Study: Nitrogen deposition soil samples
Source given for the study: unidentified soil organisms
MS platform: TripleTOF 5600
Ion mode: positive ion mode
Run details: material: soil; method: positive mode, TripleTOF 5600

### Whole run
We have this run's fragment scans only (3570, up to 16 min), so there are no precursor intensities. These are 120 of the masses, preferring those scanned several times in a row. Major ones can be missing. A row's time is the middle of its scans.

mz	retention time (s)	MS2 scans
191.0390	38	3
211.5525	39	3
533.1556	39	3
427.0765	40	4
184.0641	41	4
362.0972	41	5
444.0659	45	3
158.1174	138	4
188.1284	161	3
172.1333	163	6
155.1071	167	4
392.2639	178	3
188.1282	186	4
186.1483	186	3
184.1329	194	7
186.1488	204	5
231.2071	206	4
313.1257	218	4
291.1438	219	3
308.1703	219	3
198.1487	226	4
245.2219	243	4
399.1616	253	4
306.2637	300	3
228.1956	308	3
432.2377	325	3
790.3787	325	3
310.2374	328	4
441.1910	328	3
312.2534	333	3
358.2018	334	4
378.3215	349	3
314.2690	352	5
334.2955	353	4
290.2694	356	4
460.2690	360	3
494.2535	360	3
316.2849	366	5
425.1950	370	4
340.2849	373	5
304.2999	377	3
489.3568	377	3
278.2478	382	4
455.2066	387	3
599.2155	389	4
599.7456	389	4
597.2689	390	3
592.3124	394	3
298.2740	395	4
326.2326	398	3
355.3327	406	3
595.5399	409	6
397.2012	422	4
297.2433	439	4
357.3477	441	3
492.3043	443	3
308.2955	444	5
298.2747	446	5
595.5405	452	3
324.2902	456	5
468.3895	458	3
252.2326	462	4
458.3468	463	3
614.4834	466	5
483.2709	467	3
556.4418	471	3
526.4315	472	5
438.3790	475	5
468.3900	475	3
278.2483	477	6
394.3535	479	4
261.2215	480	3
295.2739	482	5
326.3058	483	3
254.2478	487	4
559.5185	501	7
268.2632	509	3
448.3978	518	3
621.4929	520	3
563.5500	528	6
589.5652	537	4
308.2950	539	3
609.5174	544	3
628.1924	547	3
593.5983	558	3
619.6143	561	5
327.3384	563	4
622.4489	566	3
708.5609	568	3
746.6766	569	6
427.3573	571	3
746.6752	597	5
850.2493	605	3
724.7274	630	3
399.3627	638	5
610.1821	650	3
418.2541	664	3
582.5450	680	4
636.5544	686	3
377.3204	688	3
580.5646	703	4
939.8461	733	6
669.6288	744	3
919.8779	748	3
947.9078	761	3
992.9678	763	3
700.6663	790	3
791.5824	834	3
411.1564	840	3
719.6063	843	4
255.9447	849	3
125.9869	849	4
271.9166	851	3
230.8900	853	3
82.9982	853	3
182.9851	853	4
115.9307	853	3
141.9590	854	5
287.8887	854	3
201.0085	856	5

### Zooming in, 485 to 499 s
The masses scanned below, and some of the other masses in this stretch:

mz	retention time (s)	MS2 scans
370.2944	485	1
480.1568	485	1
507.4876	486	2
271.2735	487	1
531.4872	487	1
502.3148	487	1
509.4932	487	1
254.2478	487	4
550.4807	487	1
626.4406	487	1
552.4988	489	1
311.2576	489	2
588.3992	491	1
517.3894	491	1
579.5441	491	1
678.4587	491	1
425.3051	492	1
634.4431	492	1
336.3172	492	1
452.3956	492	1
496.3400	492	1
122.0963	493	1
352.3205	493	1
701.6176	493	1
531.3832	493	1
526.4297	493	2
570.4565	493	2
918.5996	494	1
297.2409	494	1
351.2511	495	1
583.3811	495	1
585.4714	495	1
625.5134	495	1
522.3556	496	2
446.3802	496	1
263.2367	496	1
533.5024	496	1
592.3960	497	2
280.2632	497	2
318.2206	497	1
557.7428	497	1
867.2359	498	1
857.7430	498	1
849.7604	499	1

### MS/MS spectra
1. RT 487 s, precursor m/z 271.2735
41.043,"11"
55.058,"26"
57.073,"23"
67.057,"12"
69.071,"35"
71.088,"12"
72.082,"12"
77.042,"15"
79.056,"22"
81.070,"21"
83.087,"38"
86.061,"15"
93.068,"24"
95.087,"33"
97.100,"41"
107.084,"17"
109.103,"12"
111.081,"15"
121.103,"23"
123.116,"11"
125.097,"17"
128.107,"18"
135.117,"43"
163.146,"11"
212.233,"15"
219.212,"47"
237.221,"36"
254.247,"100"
Likely formula C16H34N2O ([M+H]+, ion C16H35N2O+). (p = 0.86). Likely class: Fatty Acyls.
Structure candidates for C16H34N2O [M+H]+, most likely first:
- 16-aminohexadecanamide, NCCCCCCCCCCCCCCCC(N)=O, p=16%
- none of these, p=84%

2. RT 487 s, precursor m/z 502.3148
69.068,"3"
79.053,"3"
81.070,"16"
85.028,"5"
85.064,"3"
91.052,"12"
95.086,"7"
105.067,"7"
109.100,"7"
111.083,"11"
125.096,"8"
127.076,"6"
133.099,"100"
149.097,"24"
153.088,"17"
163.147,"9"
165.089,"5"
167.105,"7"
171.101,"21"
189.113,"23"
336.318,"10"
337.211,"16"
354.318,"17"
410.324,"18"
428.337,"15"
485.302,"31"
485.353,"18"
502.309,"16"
Fragments with one fitting formula: 95.086 C7H11+, 81.070 C6H9+.

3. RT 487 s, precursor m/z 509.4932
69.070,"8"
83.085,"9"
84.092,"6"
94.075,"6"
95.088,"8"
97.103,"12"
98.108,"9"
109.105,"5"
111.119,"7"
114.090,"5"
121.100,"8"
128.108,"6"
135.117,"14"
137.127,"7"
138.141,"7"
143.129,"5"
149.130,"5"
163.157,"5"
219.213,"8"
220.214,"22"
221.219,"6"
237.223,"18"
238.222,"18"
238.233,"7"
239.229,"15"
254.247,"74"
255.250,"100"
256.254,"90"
The ion at 255.250 would be the monomer if this is a proton-bound dimer. Fragments with one fitting formula: 135.117 C10H15+, 128.108 C7H14NO+, 83.085 C6H11+, 69.070 C5H9+.

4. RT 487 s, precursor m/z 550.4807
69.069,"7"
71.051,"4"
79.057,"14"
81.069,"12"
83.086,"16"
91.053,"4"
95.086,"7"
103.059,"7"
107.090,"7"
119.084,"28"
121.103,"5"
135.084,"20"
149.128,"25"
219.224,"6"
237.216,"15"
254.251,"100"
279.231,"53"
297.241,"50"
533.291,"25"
Composition C34H64NO4+; not identified further. A better scan would help confirm this. Much of the strong signal is not assigned to this ion.

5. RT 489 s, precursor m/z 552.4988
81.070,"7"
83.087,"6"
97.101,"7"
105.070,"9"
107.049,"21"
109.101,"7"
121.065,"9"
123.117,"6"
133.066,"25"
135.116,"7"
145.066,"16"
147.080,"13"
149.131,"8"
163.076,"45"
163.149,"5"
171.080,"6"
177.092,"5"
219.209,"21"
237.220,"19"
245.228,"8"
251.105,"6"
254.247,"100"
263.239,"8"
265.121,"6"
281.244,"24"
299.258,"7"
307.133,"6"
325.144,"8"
Tentative composition C34H66NO4+. A better scan would help confirm this. (p = 0.80)

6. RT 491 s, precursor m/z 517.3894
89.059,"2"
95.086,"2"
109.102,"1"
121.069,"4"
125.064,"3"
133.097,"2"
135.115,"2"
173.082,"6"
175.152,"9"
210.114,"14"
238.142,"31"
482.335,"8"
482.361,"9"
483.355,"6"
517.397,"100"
Fragments with one fitting formula: 95.086 C7H11+, 89.059 C4H9O2+.

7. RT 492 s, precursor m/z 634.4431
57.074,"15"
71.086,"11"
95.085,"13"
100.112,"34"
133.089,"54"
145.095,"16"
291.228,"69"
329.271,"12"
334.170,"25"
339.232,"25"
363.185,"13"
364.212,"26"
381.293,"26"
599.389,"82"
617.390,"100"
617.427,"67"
Fragments with one fitting formula: 100.112 C6H14N+, 71.086 C5H11+.

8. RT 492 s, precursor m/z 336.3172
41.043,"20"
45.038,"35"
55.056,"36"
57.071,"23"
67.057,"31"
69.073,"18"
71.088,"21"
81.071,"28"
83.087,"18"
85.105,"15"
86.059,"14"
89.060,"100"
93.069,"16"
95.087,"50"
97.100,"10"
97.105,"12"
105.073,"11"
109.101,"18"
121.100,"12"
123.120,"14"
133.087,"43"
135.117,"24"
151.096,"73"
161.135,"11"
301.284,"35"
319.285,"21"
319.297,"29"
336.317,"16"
Fragments with one fitting formula: 135.117 C10H15+, 95.087 C7H11+, 89.060 C4H9O2+, 83.087 C6H11+, 81.071 C6H9+. Possible markers: 89.060 (polyethylene glycol unit).

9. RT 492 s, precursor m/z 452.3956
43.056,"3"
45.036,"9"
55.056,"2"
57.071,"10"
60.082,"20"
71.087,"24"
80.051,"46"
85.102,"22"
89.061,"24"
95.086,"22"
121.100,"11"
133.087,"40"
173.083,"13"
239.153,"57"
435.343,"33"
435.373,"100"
Fragments with one fitting formula: 95.086 C7H11+, 89.061 C4H9O2+, 85.102 C6H13+, 80.051 C5H6N+, 71.087 C5H11+. Possible markers: 89.061 (polyethylene glycol unit).

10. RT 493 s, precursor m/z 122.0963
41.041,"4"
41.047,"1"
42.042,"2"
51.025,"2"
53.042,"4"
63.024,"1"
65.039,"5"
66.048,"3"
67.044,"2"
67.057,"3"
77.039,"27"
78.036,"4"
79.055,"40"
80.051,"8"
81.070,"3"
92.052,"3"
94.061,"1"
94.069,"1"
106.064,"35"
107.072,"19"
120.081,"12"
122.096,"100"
Likely formula C8H11N ([M+H]+, ion C8H12N+). (p = 0.86).
Structure candidates for C8H11N [M+H]+, most likely first:
- 2,4,6-Trimethylpyridine, Cc1cc(C)nc(C)c1, p=21%
- 3,5-Xylidine, Cc1cc(C)cc(N)c1, p=4%
- 2,3-Xylidine, Cc1cccc(N)c1C, p=3%
- 2,4-Dimethylaniline, Cc1ccc(N)c(C)c1, p=3%
- none of these, p=69%

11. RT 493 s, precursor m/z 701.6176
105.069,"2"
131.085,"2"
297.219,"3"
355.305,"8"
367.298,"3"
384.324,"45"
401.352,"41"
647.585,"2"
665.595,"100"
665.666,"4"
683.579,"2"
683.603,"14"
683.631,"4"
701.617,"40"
[M+H]+ of C44H80N2O4; a weak lead is CCCCCCC(O)CCCCCCCCCCC(=O)NCc1cccc(CNC(=O)CCCCCCCCCCC(O)CCCCCC)c1 or something close to it. (p = 0.55) Likely class: Fatty Acyls.

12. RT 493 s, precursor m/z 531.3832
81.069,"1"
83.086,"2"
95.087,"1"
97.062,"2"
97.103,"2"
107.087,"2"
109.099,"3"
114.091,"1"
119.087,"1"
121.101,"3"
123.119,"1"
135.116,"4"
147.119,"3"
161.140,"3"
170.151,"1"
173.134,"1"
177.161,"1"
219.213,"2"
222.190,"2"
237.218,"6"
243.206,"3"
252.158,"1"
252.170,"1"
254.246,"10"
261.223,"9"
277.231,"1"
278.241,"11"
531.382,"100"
Composition C27H56NaO8+; not identified further. Another ion of the same compound would help confirm this.

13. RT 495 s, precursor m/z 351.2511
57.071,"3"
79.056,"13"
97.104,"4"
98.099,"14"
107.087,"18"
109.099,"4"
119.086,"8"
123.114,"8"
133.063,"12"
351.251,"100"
Likely the lipid MG 16:1 (C19H36O4, [M+Na]+). Another ion of the same compound would help confirm this. (p = 0.87)

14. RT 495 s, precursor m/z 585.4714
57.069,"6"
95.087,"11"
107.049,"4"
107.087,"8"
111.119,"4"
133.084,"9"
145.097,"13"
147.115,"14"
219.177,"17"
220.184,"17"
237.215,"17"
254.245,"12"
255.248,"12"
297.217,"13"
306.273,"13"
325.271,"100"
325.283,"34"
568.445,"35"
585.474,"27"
Precursor loses NH3 to 568.445. Fragments with one fitting formula: 107.087 C8H11+, 95.087 C7H11+, 57.069 C4H9+.

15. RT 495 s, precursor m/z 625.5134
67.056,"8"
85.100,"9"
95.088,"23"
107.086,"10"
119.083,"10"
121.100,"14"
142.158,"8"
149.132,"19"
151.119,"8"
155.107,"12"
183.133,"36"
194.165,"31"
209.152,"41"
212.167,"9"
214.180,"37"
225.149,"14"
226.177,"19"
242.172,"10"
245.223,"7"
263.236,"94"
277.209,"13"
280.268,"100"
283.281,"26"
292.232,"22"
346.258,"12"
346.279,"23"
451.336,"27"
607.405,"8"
Fragments with one fitting formula: 142.158 C9H20N+, 107.086 C8H11+, 85.100 C6H13+.

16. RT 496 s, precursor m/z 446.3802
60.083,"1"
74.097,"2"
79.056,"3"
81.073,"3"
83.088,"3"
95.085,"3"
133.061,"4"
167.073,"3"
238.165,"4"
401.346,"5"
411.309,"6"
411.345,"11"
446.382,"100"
Precursor loses H2O + NH3 to 411.345. Fragments with one fitting formula: 74.097 C4H12N+.

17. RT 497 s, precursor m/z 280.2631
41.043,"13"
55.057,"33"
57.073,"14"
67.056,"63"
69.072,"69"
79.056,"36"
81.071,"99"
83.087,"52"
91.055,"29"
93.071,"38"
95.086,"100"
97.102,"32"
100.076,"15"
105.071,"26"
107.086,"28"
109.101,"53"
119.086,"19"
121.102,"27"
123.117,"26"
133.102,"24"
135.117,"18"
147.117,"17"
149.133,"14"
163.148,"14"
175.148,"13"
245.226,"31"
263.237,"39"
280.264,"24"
Composition C18H34NO+; not identified further. (p = 1.00) Likely class: Fatty Acyls.

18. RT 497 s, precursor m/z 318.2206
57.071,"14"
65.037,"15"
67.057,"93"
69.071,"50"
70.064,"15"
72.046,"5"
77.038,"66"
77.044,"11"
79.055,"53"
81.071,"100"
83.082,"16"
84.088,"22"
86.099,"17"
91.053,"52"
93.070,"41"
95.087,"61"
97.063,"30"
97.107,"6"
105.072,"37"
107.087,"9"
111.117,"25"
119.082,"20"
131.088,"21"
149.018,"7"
Tentatively the lipid FA 18:2 amide (C18H33NO, [M+K]+). Another ion of the same compound would help confirm this. (p = 0.54)

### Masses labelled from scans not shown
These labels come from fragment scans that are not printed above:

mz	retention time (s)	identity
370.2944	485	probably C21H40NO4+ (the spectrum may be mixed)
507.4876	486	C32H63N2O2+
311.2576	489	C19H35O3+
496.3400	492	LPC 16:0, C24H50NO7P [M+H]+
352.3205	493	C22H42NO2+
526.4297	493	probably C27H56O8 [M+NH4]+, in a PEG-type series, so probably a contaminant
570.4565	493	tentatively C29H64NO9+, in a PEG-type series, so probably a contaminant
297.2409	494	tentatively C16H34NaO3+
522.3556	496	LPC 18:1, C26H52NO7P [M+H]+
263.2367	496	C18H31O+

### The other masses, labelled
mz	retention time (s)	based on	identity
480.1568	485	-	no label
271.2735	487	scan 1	probably C16H34N2O [M+H]+
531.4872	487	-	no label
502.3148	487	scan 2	no label
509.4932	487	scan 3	no label
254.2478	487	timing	probably [M+H-NH3]+ of the molecule that gives 271.2735 (C16H34N2O)
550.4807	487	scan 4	probably C34H64NO4+ (the spectrum may be mixed)
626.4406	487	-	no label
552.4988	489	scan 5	tentatively C34H66NO4+
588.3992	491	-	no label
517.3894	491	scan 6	no label
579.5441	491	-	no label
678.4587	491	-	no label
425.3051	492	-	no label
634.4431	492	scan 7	no label
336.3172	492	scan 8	no label
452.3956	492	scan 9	no label
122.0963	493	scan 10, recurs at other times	probably C8H11N [M+H]+ (perhaps background, or a peak's tail)
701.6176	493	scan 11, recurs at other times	tentatively CCCCCCC(O)CCCCCCCCCCC(=O)NCc1cccc(CNC(=O)CCCCCCCCCCC(O)CCCCCC)c1 or an isomer, C44H80N2O4 [M+H]+, usually a lab contaminant (perhaps background, or a peak's tail)
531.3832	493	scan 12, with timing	probably [M+Na]+ of the molecule that gives 526.4297 (C27H56O8), in a PEG-type series, so probably a contaminant
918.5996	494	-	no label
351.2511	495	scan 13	likely MG 16:1, C19H36O4 [M+Na]+
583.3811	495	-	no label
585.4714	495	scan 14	no label
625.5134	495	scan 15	no label
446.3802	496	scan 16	no label
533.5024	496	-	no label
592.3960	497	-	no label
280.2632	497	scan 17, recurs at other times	C18H34NO+ (perhaps background, or a peak's tail)
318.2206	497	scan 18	tentatively FA 18:2 amide, C18H33NO [M+K]+
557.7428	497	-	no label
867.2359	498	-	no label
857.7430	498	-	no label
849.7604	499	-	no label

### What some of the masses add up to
- At 487 s, 2 masses probably come from one molecule, C16H34N2O: 271.2735 [M+H]+ and 254.2478 [M+H-NH3]+.
- At 493 s, 2 masses probably come from one molecule, C27H56O8, in a PEG-type series, so probably a contaminant: 526.4297 [M+NH4]+ and 531.3832 [M+Na]+.